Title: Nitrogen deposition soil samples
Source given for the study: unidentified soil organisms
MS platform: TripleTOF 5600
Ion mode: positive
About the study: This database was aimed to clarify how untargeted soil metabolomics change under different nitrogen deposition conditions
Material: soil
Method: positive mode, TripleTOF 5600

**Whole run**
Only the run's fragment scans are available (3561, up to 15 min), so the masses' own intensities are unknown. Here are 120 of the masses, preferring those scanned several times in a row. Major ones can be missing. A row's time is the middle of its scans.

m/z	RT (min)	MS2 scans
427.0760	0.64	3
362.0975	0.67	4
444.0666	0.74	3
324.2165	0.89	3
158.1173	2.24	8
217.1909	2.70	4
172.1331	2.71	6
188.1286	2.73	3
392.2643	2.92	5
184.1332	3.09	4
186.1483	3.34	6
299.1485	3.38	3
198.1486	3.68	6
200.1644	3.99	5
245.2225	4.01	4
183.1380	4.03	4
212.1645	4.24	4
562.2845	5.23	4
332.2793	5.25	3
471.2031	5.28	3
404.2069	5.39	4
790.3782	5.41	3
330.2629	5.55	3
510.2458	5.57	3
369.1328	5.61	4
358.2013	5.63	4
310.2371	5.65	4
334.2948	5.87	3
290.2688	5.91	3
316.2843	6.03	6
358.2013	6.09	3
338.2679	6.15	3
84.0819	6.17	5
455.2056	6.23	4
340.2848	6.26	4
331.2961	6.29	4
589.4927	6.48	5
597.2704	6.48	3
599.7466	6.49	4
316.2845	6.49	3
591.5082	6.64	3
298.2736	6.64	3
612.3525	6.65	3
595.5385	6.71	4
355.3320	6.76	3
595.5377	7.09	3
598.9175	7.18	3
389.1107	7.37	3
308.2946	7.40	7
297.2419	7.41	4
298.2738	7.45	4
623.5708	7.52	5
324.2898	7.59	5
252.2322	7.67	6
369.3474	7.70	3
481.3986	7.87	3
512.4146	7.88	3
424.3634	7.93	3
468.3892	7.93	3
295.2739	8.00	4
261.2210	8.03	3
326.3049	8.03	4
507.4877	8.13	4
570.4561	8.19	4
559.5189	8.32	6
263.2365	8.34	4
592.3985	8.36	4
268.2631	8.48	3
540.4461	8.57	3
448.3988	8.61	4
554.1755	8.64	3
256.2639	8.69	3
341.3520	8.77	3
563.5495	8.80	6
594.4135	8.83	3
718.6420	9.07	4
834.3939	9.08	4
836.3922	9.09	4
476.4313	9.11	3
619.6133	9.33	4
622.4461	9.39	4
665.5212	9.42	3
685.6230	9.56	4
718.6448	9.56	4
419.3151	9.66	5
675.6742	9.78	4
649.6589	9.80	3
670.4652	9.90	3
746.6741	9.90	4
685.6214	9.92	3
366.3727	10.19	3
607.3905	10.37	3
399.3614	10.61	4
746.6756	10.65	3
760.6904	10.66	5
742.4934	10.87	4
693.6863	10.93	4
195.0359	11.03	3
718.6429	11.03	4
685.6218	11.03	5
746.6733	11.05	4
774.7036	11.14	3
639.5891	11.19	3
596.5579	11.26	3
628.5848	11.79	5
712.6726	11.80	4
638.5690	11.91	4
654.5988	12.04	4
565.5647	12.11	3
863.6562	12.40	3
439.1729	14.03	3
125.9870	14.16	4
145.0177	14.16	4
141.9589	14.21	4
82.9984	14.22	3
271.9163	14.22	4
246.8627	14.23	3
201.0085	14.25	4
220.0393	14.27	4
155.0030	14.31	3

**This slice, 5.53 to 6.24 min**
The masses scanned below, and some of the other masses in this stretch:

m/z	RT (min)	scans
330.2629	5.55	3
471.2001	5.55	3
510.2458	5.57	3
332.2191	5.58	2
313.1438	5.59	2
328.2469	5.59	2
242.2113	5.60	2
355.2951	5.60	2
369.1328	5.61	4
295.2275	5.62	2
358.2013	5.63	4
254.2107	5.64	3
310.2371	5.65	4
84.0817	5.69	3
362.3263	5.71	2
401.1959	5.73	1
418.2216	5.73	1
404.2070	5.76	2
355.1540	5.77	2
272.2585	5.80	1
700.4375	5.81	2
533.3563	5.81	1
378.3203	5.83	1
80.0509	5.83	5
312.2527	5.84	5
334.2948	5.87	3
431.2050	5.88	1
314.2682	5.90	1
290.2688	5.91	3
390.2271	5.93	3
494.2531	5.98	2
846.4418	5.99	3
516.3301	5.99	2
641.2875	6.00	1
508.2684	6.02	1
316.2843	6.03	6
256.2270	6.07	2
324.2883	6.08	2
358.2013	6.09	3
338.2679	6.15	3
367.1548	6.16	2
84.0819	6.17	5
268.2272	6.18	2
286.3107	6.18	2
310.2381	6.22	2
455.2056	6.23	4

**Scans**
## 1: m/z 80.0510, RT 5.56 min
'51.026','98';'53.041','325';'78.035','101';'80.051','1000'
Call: The ion is C5H6N+.

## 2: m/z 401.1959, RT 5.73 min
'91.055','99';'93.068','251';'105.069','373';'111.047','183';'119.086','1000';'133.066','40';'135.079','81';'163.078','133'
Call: Tentatively CCc1ccc(C2OC3COC(c4ccc(C)cc4)OC3C(C(O)CO)O2)cc1 or a related isomer (C23H28O6, [M+H]+).
Peak formulas, by exact mass: 91.055 C7H7+; 105.069 C8H9+; 119.086 C9H11+; 133.066 C9H9O+
Chance of each structure for C23H28O6 [M+H]+: CCc1ccc(C2OC3COC(c4ccc(C)cc4)OC3C(C(O)CO)O2)cc1 0.18; CCc1ccc(C2OCC3OC(c4ccc(C)cc4)OC(C(O)CO)C3O2)cc1 0.13; Cc1ccc(C2OCC3OC(c4ccc(C)c(C)c4)OC(C(O)CO)C3O2)cc1 0.10; Cc1ccc(C2OC3COC(c4ccc(C)c(C)c4)OC3C(C(O)CO)O2)cc1 0.06; other 0.53

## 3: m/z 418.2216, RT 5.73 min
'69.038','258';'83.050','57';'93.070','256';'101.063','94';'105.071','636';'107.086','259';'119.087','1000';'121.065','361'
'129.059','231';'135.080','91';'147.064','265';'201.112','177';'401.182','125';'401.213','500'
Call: Elutes with scan 2, and together they fit one molecule, C23H28O6, as [M+H]+ there and [M+NH4]+ here. That would make the ion C23H32NO6+.
Peak formulas, by exact mass: 83.050 C5H7O+; 93.070 C7H9+; 105.071 C8H9+; 107.086 C8H11+; 119.087 C9H11+; 121.065 C8H9O+; 135.080 C9H11O+; 147.064 C6H11O4+; 201.112 C10H17O4+
Chance of each structure for C23H28O6 [M+NH4]+: Cc1ccc(C2OCC3OC(c4ccc(C)c(C)c4)OC(C(O)CO)C3O2)cc1 0.05; CCc1ccc(C2OC3COC(c4ccc(C)cc4)OC3C(C(O)CO)O2)cc1 0.05; other 0.90

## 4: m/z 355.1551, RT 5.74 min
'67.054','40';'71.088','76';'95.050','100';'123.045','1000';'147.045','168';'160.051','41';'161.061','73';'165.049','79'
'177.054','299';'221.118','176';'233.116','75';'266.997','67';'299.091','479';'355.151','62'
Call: Ion C21H23O5+, likely [M+H]+ of C21H22O5; structure open.
Peak formulas, by exact mass: 67.054 C5H7+; 95.050 C6H7O+; 123.045 C7H7O2+; 147.045 C9H7O2+; 161.061 C10H9O2+; 177.054 C10H9O3+; 221.118 C13H17O3+; 233.116 C14H17O3+; 299.091 C17H15O5+; 355.151 C21H23O5+ precursor
Chance of each structure for C21H22O5 [M+H]+: Dehydroglyasperin C, COc1c2c(cc(O)c1CC=C(C)C)OCC(c1ccc(O)cc1O)=C2 0.09; Edudiol, COc1c(CC=C(C)C)c(O)cc2c1C1Oc3cc(O)ccc3C1CO2 0.08; COc1c2c(cc3c1C1Oc4cc(O)ccc4C1CO3)OC(C)(C)CC2 (in silico) 0.04; other 0.79

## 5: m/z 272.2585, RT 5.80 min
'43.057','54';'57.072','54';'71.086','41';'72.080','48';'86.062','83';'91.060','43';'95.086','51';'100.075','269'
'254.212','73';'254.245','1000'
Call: The ion is C16H34NO2+. Possibly formed in the source.
Peak formulas, by exact mass: 71.086 C5H11+; 72.080 C4H10N+; 95.086 C7H11+; 100.075 C5H10NO+; 254.245 C16H32NO+

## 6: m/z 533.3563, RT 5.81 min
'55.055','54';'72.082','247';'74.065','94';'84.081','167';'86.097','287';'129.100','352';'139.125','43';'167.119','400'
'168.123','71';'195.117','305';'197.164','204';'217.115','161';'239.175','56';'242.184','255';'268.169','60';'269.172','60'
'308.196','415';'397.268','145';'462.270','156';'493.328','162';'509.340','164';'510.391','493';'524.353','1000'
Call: By mass alone: 167.119 C9H15N2O+, 86.097 C5H12N+, 84.081 C5H10N+, 72.082 C4H10N+, 55.055 C4H7+.

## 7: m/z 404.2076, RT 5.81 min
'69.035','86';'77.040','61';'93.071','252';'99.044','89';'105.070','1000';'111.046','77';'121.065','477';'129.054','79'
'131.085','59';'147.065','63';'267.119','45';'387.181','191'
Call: Ion C22H30NO6+, likely [M+NH4]+ of C22H26O6; structure open.
Peak formulas, by exact mass: 77.040 C6H5+; 93.071 C7H9+; 99.044 C5H7O2+; 105.070 C8H9+; 111.046 C6H7O2+; 121.065 C8H9O+; 129.054 C6H9O3+; 131.085 C10H11+; 147.065 C6H11O4+; 387.181 C22H27O6+
Chance of each structure for C22H26O6 [M+NH4]+: Cc1ccc(C2OC3COC(c4ccc(C)cc4)OC3C(C(O)CO)O2)cc1 0.47; Cc1ccc(C2OCC(C(O)C(O)C3COC(c4ccc(C)cc4)O3)O2)cc1 0.09; Cc1ccccc1C1OC2COC(c3ccccc3C)OC2C(C(O)CO)O1 0.04; Cc1ccc(C2OCC(C3OC(c4ccc(C)cc4)OC3C(O)CO)O2)cc1 0.03; other 0.37

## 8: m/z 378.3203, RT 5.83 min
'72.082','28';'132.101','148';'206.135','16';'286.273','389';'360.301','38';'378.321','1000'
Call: The ion is C20H44NO5+.
Peak formulas, by exact mass: 72.082 C4H10N+; 132.101 C6H14NO2+; 286.273 C17H36NO2+; 378.321 C20H44NO5+ precursor
Chance of each structure for C20H44NO5 [M]+: CCCCCCCCCCCC[N+](CCO)(CC(O)CO)CC(O)CO (in silico) 0.20; other 0.80

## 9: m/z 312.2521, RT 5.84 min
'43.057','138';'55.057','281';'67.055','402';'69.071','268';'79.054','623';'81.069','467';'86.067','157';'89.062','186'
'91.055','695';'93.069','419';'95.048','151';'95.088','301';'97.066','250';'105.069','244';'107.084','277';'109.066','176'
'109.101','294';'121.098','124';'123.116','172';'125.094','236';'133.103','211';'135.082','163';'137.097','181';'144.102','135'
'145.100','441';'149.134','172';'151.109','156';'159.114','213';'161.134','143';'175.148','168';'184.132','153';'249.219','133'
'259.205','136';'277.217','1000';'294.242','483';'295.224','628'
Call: The ion is C18H34NO3+.
Peak formulas, by exact mass: 67.055 C5H7+; 69.071 C5H9+; 79.054 C6H7+; 81.069 C6H9+; 91.055 C7H7+; 93.069 C7H9+; 95.048 C6H7O+; 97.066 C6H9O+; 105.069 C8H9+; 107.084 C8H11+; 109.066 C7H9O+; 109.101 C8H13+; 123.116 C9H15+; 133.103 C10H13+; 135.082 C9H11O+; 137.097 C9H13O+; 145.100 C11H13+; 161.134 C12H17+; 184.132 C10H18NO2+; 249.219 C17H29O+; 259.205 C18H27O+; 277.217 C18H29O2+; 294.242 C18H32NO2+; 295.224 C18H31O3+

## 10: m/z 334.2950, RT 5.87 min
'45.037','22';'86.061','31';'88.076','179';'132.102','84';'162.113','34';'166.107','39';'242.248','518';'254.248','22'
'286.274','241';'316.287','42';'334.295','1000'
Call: Ion C18H40NO4+, likely [M+H]+ of C18H39NO4; structure open. Class: Organonitrogen compounds.
Peak formulas, by exact mass: 86.061 C4H8NO+; 88.076 C4H10NO+; 132.102 C6H14NO2+; 162.113 C7H16NO3+; 166.107 C6H16NO4+; 242.248 C15H32NO+; 254.248 C16H32NO+; 286.274 C17H36NO2+; 316.287 C18H38NO3+; 334.295 C18H40NO4+ precursor
Chance of each structure for C18H39NO4 [M+H]+: CCCCCCCCCCCC[N+]([O-])(CCO)CCOCCO (in silico) 0.12; 3-[2,3-dihydroxypropyl(dodecyl)amino]propane-1,2-diol, CCCCCCCCCCCCN(CC(O)CO)CC(O)CO 0.11; other 0.77

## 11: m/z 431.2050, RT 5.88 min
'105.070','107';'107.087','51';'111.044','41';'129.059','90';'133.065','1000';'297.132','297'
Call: Ion C24H31O7+, likely [M+H]+ of C24H30O7; structure open. Class: Benzene and substituted derivatives.
Peak formulas, by exact mass: 105.070 C8H9+; 107.087 C8H11+; 111.044 C6H7O2+; 133.065 C9H9O+; 297.132 C15H21O6+

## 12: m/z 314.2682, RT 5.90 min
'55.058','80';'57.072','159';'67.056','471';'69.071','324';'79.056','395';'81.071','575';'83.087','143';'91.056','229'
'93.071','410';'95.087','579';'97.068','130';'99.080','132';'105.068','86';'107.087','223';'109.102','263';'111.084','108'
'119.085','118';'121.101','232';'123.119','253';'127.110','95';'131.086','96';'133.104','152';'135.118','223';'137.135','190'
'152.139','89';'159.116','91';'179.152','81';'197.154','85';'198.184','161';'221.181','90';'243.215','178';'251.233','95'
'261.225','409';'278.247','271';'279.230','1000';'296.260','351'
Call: The ion is C18H36NO3+.
Peak formulas, by exact mass: 69.071 C5H9+; 79.056 C6H7+; 81.071 C6H9+; 83.087 C6H11+; 91.056 C7H7+; 93.071 C7H9+; 95.087 C7H11+; 99.080 C6H11O+; 105.068 C8H9+; 107.087 C8H11+; 109.102 C8H13+; 119.085 C9H11+; 121.101 C9H13+; 127.110 C8H15O+; 131.086 C10H11+; 135.118 C10H15+; 159.116 C12H15+; 197.154 C12H21O2+; 198.184 C12H24NO+; 278.247 C18H32NO+; 279.230 C18H31O2+; 296.260 C18H34NO2+

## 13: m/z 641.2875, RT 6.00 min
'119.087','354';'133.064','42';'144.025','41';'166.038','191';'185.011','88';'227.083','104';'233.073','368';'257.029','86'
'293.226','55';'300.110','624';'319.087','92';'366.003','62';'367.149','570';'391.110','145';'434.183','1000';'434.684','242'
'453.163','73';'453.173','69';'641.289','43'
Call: Ranked ion formulas (unconfirmed): C37H41N2O8+ 0.09.

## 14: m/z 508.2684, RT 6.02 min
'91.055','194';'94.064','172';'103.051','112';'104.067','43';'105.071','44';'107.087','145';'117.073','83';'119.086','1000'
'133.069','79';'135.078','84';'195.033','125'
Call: Ranked ion formulas (unconfirmed): C25H43NNaO6S+ 0.10. By mass alone: 107.087 C8H11+.

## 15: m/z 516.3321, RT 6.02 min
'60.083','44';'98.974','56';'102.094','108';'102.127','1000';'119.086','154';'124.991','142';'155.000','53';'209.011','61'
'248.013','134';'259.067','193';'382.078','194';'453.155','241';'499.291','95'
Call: Ranked ion formulas (unconfirmed): C27H50NO6S+ 0.10. By mass alone: 119.086 C9H11+, 102.127 C6H16N+.

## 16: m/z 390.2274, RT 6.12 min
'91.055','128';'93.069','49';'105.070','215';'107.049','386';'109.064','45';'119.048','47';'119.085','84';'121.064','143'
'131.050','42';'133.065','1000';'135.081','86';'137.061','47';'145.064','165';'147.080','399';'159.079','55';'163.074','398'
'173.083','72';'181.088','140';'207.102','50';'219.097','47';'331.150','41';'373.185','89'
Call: The ion is C22H32NO5+.
Peak formulas, by exact mass: 91.055 C7H7+; 93.069 C7H9+; 105.070 C8H9+; 107.049 C7H7O+; 109.064 C7H9O+; 119.048 C8H7O+; 119.085 C9H11+; 121.064 C8H9O+; 131.050 C9H7O+; 133.065 C9H9O+; 135.081 C9H11O+; 137.061 C8H9O2+; 145.064 C10H9O+; 147.080 C10H11O+; 159.079 C11H11O+; 163.074 C10H11O2+; 173.083 C8H13O4+; 181.088 C10H13O3+; 207.102 C12H15O3+

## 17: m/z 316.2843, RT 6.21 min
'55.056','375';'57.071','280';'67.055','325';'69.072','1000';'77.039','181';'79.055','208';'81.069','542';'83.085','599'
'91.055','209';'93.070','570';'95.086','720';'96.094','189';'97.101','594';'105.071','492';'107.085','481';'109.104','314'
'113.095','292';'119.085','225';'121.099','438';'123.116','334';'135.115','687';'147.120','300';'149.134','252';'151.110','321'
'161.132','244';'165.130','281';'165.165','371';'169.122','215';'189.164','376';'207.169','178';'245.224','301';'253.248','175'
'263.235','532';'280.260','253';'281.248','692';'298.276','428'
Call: Best ion formula, uncertain: C18H38NO3+.
Peak formulas, by exact mass: 55.056 C4H7+; 57.071 C4H9+; 67.055 C5H7+; 77.039 C6H5+; 79.055 C6H7+; 81.069 C6H9+; 83.085 C6H11+; 91.055 C7H7+; 93.070 C7H9+; 95.086 C7H11+; 97.101 C7H13+; 105.071 C8H9+; 107.085 C8H11+; 113.095 C7H13O+; 119.085 C9H11+; 123.116 C9H15+; 135.115 C10H15+; 149.134 C11H17+; 151.110 C10H15O+; 161.132 C12H17+; 165.165 C12H21+; 169.122 C10H17O2+; 245.224 C18H29+; 263.235 C18H31O+; 281.248 C18H33O2+; 298.276 C18H36NO2+

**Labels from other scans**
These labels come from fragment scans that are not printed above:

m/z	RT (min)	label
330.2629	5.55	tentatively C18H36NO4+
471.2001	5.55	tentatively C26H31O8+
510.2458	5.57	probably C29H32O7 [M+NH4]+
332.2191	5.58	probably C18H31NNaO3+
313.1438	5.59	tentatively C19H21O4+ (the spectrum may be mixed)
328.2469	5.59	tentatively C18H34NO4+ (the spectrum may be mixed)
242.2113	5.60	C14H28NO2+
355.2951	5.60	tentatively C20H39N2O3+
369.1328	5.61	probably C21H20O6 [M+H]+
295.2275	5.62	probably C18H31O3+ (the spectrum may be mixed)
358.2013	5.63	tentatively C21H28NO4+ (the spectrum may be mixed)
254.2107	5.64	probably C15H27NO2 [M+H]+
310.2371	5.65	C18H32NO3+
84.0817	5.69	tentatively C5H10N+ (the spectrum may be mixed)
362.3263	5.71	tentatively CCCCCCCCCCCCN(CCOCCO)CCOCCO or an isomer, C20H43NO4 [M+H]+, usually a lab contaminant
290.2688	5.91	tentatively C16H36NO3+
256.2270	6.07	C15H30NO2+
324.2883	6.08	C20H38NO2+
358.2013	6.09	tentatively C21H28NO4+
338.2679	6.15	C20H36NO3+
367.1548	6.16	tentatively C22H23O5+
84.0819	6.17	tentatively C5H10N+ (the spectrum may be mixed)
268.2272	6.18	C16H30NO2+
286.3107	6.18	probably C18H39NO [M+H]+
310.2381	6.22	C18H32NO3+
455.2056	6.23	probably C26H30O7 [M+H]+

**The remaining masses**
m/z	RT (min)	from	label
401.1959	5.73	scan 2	tentatively CCc1ccc(C2OC3COC(c4ccc(C)cc4)OC3C(C(O)CO)O2)cc1 or an isomer, C23H28O6 [M+H]+
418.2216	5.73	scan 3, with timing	probably [M+NH4]+ of the molecule that gives 401.1959 (C23H28O6)
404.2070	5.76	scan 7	probably C22H26O6 [M+NH4]+
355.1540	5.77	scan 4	probably C21H22O5 [M+H]+
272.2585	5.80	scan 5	C16H34NO2+
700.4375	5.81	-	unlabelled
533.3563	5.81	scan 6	unlabelled
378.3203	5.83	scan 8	C20H44NO5+
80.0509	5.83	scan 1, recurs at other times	probably C5H6N+ (perhaps background, or a peak's tail)
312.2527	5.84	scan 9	C18H34NO3+
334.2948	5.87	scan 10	probably C18H39NO4 [M+H]+
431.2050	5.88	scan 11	probably C24H30O7 [M+H]+
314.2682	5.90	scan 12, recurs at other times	C18H36NO3+ (perhaps background, or a peak's tail)
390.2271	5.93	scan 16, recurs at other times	C22H32NO5+ (perhaps background, or a peak's tail)
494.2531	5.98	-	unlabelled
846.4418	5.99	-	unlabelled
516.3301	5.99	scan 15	unlabelled
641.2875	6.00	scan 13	unlabelled
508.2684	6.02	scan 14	unlabelled
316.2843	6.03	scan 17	tentatively C18H38NO3+

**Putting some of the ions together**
- At 5.73 min, 2 masses probably come from one molecule, tentatively CCc1ccc(C2OC3COC(c4ccc(C)cc4)OC3C(C(O)CO)O2)cc1 or an isomer (C23H28O6): 401.1959 [M+H]+ and 418.2216 [M+NH4]+.